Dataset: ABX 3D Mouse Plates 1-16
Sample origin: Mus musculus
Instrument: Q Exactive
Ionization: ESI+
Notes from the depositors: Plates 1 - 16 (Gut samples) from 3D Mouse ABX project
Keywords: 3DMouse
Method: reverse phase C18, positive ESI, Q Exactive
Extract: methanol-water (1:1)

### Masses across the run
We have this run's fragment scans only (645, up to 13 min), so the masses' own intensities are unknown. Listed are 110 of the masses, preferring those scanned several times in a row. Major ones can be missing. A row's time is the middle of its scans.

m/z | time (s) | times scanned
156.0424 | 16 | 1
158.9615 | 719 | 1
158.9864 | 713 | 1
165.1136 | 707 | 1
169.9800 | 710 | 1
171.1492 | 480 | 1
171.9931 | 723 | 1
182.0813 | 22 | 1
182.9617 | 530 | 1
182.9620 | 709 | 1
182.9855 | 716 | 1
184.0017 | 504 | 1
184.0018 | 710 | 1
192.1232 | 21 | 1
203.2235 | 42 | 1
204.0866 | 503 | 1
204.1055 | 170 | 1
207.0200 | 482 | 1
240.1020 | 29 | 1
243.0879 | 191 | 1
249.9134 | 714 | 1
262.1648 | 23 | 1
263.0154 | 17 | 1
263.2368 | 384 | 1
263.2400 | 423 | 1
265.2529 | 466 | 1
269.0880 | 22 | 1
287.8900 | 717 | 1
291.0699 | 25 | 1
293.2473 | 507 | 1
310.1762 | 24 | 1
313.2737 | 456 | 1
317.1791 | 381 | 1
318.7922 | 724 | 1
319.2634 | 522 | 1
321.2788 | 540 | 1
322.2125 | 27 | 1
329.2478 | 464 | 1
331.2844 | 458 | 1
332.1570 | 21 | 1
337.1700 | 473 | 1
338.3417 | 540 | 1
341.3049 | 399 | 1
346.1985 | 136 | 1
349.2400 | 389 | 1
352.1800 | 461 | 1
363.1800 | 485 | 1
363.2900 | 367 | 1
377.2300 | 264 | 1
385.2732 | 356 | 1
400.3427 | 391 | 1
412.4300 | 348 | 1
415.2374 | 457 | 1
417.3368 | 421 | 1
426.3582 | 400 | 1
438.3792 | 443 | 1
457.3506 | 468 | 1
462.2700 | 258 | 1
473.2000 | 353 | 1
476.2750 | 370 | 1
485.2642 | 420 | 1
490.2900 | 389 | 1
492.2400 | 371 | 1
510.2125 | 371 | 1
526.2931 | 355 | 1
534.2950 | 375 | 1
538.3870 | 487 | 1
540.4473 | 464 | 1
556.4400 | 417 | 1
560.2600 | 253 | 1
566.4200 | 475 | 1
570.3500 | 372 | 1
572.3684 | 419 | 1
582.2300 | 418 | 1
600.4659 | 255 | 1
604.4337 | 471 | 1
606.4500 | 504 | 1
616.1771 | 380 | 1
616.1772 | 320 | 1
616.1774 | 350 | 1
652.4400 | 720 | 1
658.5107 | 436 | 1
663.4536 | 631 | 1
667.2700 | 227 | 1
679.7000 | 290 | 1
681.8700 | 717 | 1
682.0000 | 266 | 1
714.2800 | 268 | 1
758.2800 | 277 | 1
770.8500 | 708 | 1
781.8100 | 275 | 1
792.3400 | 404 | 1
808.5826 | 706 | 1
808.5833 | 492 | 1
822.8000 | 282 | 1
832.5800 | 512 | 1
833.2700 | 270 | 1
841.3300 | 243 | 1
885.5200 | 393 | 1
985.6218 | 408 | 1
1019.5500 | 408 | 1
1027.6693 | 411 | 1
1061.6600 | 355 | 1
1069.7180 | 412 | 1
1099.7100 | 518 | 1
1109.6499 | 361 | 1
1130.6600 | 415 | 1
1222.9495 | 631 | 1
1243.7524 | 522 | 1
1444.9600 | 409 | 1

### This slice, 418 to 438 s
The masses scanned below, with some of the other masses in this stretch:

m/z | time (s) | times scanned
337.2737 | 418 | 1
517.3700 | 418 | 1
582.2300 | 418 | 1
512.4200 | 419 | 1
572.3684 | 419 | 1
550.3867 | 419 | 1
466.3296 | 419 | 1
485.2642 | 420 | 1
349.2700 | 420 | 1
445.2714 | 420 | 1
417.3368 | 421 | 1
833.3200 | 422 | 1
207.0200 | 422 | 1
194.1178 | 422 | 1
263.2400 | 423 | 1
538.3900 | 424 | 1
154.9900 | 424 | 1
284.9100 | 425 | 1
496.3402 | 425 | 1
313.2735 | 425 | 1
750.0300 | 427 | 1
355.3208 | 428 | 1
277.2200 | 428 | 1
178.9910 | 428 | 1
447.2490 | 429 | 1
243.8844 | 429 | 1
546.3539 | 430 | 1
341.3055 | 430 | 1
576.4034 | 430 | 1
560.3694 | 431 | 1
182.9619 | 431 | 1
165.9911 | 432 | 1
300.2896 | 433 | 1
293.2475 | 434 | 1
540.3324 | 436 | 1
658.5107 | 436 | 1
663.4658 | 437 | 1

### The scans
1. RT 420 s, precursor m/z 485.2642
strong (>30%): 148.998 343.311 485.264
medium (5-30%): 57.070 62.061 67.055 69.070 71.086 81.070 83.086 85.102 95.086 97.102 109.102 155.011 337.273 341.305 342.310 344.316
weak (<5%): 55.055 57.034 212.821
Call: [M+Na]+ of C23H43O7P; a weak lead is CCCCCC=CCC=CCCCCCCCC(=O)OCC(O)COP(=O)(O)OCC or something close to it. Confidence 0.50.
Structure candidates for C23H43O7P [M+Na]+, most likely first:
CCCCCC=CCC=CCCCCCCCC(=O)OCC(O)COP(=O)(O)OCC, p=0.18
CCCCCC=CCC=CCCCCCCCC(=O)OCC(O)COP(=O)(OC)OC (in silico), p=0.08
other, p=0.74
Assigned peaks:
485.264 = precursor
341.305 = C21H41O3+
148.998 = C2H7NaO4P+
109.102 = C8H13+
97.102 = C7H13+
95.086 = C7H11+
85.102 = C6H13+
83.086 = C6H11+
81.070 = C6H9+
71.086 = C5H11+
69.070 = C5H9+
67.055 = C5H7+
57.070 = C4H9+
57.034 = C3H5O+
55.055 = C4H7+

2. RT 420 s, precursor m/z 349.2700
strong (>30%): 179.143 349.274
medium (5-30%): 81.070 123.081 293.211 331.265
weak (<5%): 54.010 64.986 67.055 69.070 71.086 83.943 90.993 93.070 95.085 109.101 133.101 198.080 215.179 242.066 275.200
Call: By mass alone: 133.101 C10H13+, 123.081 C8H11O+, 109.101 C8H13+, 95.085 C7H11+, 81.070 C6H9+, 71.086 C5H11+, 69.070 C5H9+, 67.055 C5H7+.

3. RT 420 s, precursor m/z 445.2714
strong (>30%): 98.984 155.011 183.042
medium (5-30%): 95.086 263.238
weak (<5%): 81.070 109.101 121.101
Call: Tentative formulas, best first: C23H42O6P+ 0.74; C25H42KO4+ 0.16. If right, neutral C23H41O6P, [M+H]+. If C23H42O6P+: fragment formulas: 263.238 C18H31O+, 183.042 C5H12O5P+, 155.011 C3H8O5P+, 98.984 H4O4P+, 95.086 C7H11+.

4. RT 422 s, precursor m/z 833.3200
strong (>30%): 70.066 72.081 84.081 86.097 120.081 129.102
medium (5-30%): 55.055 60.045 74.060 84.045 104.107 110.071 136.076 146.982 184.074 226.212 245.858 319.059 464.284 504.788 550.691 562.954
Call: By mass alone: 136.076 C8H10NO+, 129.102 C6H13N2O+, 120.081 C8H10N+, 110.071 C5H8N3+, 104.107 C5H14NO+, 86.097 C5H12N+, 84.081 C5H10N+, 84.045 C4H6NO+, 74.060 C3H8NO+, 72.081 C4H10N+, 70.066 C4H8N+, 60.045 C2H6NO+, 55.055 C4H7+. Possible markers: 136.076 (tyrosine immonium), 120.081 (phenylalanine immonium), 110.071 (histidine immonium).

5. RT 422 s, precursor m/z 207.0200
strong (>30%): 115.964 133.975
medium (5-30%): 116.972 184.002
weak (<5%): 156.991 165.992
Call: Reads as inorganic or metal-containing ion. A better scan would help confirm this. Confidence 0.78.

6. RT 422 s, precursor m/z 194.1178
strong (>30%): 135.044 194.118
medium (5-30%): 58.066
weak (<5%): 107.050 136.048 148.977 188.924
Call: [M]+ of C11H16NO2; best candidate, uncertain: (4-carboxyphenyl)methyl-trimethylazanium, C[N+](C)(C)Cc1ccc(C(=O)O)cc1. Confidence 0.57.
Structure candidates for C11H16NO2 [M]+, most likely first:
(4-carboxyphenyl)methyl-trimethylazanium, C[N+](C)(C)Cc1ccc(C(=O)O)cc1, p=0.57
(3-carboxyphenyl)methyl-trimethylazanium, C[N+](C)(C)Cc1cccc(C(=O)O)c1, p=0.06
other, p=0.37
Assigned peaks:
194.118 = precursor
135.044 = C8H7O2+
58.066 = C3H8N+

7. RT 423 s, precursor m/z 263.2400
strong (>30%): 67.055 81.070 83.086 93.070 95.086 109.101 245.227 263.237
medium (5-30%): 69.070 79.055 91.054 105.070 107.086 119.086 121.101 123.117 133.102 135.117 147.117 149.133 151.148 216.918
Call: Ion formula probably C18H31O+. Confidence 0.80.
Assigned peaks:
263.237 = precursor
245.227 = C18H29+
151.148 = C11H19+
149.133 = C11H17+
147.117 = C11H15+
135.117 = C10H15+
133.102 = C10H13+
123.117 = C9H15+
121.101 = C9H13+
119.086 = C9H11+
109.101 = C8H13+
107.086 = C8H11+
105.070 = C8H9+
95.086 = C7H11+
93.070 = C7H9+
91.054 = C7H7+
83.086 = C6H11+
81.070 = C6H9+
79.055 = C6H7+
69.070 = C5H9+
67.055 = C5H7+

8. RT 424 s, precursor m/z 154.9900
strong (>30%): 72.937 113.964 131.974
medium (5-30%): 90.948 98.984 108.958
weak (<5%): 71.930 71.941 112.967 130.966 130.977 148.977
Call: Reads as inorganic or metal-containing ion. Confidence 0.80.

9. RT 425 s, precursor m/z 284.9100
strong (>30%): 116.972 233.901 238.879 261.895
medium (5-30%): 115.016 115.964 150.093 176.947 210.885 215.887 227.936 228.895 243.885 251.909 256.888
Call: Reads as inorganic or metal-containing ion. Confidence 0.80.

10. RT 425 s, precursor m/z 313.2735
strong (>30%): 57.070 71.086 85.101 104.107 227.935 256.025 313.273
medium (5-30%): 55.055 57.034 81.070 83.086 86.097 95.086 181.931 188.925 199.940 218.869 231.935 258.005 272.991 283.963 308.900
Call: By mass alone: 104.107 C5H14NO+, 95.086 C7H11+, 86.097 C5H12N+, 85.101 C6H13+, 83.086 C6H11+, 81.070 C6H9+, 71.086 C5H11+, 57.070 C4H9+, 57.034 C3H5O+, 55.055 C4H7+. Possible markers: 104.107 (choline), 86.097 (leucine or isoleucine immonium).

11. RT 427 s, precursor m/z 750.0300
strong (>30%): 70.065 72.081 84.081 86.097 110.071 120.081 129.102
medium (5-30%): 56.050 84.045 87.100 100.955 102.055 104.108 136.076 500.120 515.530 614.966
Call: By mass alone: 136.076 C8H10NO+, 120.081 C8H10N+, 110.071 C5H8N3+, 104.108 C5H14NO+, 102.055 C4H8NO2+, 86.097 C5H12N+, 84.081 C5H10N+, 84.045 C4H6NO+, 72.081 C4H10N+, 70.065 C4H8N+, 56.050 C3H6N+. Possible markers: 120.081 (phenylalanine immonium), 110.071 (histidine immonium), 86.097 (leucine or isoleucine immonium).

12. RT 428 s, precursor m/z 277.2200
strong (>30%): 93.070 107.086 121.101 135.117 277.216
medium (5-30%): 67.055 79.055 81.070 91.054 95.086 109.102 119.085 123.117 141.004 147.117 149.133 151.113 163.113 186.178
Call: By mass alone: 67.055 C5H7+. Tentative formulas, best first: C15H33O2S+ 0.28.

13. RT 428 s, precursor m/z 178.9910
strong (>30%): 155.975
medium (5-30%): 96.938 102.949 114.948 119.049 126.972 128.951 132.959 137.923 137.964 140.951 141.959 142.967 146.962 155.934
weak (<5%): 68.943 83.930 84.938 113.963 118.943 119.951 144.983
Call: Reads as inorganic or metal-containing ion. Confidence 0.80.

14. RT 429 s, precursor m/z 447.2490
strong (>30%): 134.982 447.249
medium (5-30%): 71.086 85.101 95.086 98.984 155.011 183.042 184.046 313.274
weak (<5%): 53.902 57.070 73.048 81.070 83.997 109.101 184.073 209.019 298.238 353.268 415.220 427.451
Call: [M+Na]+ of C20H41O7P; a weak lead is CCCCCCCCCCCCCCCC(=O)OCC(O)COP(=O)(O)OC or something close to it. Confidence 0.60. Likely class: Glycerophospholipids.
Assigned peaks:
447.249 = precursor
353.268 = C19H38NaO4+
313.274 = C19H37O3+
209.019 = C4H11NaO6P+
134.982 = CH5NaO4P+
109.101 = C8H13+
95.086 = C7H11+
85.101 = C6H13+
81.070 = C6H9+
71.086 = C5H11+
57.070 = C4H9+

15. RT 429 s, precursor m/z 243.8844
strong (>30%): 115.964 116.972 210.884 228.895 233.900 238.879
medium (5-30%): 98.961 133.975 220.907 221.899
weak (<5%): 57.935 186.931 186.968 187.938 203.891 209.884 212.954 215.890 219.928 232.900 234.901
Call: Reads as inorganic or metal-containing ion. Confidence 0.80.

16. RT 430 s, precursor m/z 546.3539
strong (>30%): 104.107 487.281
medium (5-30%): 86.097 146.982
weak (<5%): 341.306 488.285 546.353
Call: Likely formula C26H54NO7P ([M+Na]+, ion C26H54NNaO7P+). Confidence 0.98. Likely class: Glycerophospholipids.
Assigned peaks:
546.353 = precursor
487.281 = C23H45NaO7P+
341.306 = C21H41O3+
146.982 = C2H5NaO4P+
104.107 = C5H14NO+
86.097 = C5H12N+

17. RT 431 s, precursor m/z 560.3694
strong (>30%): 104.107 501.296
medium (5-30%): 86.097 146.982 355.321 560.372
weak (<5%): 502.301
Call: Probably LPC 19:0, C27H56NO7P, as [M+Na]+. Confidence 0.89.
Assigned peaks:
560.372 = precursor
501.296 = C24H47NaO7P+
355.321 = C22H43O3+
146.982 = C2H5NaO4P+
104.107 = C5H14NO+
86.097 = C5H12N+

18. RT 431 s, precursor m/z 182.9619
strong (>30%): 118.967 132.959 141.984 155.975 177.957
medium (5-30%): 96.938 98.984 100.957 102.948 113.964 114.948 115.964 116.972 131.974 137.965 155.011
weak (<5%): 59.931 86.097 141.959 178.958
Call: Reads as inorganic or metal-containing ion. Confidence 0.80.

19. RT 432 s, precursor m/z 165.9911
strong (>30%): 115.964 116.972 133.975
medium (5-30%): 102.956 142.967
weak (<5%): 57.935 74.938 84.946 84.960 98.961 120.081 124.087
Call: Reads as inorganic or metal-containing ion. Confidence 0.80.

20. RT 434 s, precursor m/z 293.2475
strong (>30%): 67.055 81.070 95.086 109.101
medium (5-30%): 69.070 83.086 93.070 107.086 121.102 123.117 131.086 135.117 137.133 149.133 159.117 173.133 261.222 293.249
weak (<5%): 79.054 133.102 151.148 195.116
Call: A weak lead: FA 18:3 methyl ester, C19H32O2, [M+H]+. Confidence 0.53.
Assigned peaks:
293.249 = precursor
261.222 = C18H29O+
159.117 = C12H15+
151.148 = C11H19+
149.133 = C11H17+
137.133 = C10H17+
135.117 = C10H15+
133.102 = C10H13+
131.086 = C10H11+
123.117 = C9H15+
121.102 = C9H13+
109.101 = C8H13+
107.086 = C8H11+
95.086 = C7H11+
93.070 = C7H9+
83.086 = C6H11+
81.070 = C6H9+
79.054 = C6H7+
69.070 = C5H9+
67.055 = C5H7+

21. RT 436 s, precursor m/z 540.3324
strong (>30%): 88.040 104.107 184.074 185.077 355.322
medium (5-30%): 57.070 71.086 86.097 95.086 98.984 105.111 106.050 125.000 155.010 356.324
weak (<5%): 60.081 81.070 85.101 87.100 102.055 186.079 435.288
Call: A weak lead: LPS 19:0, C25H50NO9P, [M+H]+. Confidence 0.68.
Assigned peaks:
355.322 = C22H43O3+
184.074 = C5H15NO4P+
155.010 = C3H8O5P+
125.000 = C2H6O4P+
106.050 = C3H8NO3+
104.107 = C5H14NO+
98.984 = H4O4P+
95.086 = C7H11+
88.040 = C3H6NO2+
86.097 = C5H12N+
71.086 = C5H11+
60.081 = C3H10N+
57.070 = C4H9+

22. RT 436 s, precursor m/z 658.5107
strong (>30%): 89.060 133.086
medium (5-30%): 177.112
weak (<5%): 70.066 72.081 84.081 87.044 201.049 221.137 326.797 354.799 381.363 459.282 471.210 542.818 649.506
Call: Likely formula C33H68O11 ([M+NH4]+, ion C33H72NO11+). Confidence 0.77. Likely class: Organooxygen compounds.
Structure candidates for C33H68O11 [M+NH4]+, most likely first:
C13-Alcohol-10-ethoxylate, CCCCCCCCCCCCCOCCOCCOCCOCCOCCOCCOCCOCCOCCOCCO, p=0.23
CCCCCCCCCCCC(C)OCCOCCOCCOCCOCCOCCOCCOCCOCCOCCO, p=0.20
CC(C)CCCCCCCCCCOCCOCCOCCOCCOCCOCCOCCOCCOCCOCCO, p=0.05
other, p=0.52
Assigned peaks:
177.112 = C8H17O4+
133.086 = C6H13O3+
89.060 = C4H9O2+

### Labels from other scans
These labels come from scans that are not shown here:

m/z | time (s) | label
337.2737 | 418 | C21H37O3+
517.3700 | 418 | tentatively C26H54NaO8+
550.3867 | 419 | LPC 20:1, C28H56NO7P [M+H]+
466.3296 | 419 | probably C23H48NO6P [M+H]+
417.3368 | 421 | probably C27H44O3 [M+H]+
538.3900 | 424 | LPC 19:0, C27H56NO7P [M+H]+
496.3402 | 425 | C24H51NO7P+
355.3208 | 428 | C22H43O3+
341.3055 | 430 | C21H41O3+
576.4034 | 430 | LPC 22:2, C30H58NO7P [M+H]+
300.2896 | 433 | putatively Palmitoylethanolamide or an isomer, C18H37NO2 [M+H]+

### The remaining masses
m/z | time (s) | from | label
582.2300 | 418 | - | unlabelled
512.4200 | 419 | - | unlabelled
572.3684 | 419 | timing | probably [M+Na]+ of the molecule that gives 550.3867 (LPC 20:1)
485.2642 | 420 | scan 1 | tentatively CCCCCC=CCC=CCCCCCCCC(=O)OCC(O)COP(=O)(O)OCC or an isomer, C23H43O7P [M+Na]+
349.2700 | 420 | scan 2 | unlabelled
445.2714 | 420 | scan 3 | unlabelled
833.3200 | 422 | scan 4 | unlabelled
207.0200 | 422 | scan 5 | probably an inorganic or metal-containing ion
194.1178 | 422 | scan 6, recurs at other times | tentatively (4-carboxyphenyl)methyl-trimethylazanium, C11H16NO2 [M]+, usually a lab contaminant (perhaps background, or a peak's tail)
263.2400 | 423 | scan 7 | tentatively C18H31O+
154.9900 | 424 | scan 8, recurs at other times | probably an inorganic or metal-containing ion (perhaps background, or a peak's tail)
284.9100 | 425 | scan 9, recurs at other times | probably an inorganic or metal-containing ion (perhaps background, or a peak's tail)
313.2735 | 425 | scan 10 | unlabelled
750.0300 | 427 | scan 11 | unlabelled
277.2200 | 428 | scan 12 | unlabelled
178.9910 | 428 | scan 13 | probably an inorganic or metal-containing ion
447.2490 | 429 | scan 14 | tentatively CCCCCCCCCCCCCCCC(=O)OCC(O)COP(=O)(O)OC or an isomer, C20H41O7P [M+Na]+
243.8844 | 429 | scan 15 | probably an inorganic or metal-containing ion
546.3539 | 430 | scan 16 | probably C26H54NO7P [M+Na]+
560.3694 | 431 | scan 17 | likely LPC 19:0, C27H56NO7P [M+Na]+
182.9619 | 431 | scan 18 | probably an inorganic or metal-containing ion
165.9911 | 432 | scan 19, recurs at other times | probably an inorganic or metal-containing ion (perhaps background, or a peak's tail)
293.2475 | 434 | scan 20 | tentatively FA 18:3 methyl ester, C19H32O2 [M+H]+
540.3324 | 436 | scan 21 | tentatively LPS 19:0, C25H50NO9P [M+H]+
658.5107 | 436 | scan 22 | probably C33H68O11 [M+NH4]+
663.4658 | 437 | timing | probably [M+Na]+ of the molecule that gives 658.5107 (C33H68O11)

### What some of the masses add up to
- At 419 s, 2 masses probably come from one molecule, LPC 20:1 (C28H56NO7P): 550.3867 [M+H]+ and 572.3684 [M+Na]+.
- At 436 s, 2 masses probably come from one molecule, C33H68O11: 658.5107 [M+NH4]+ and 663.4658 [M+Na]+.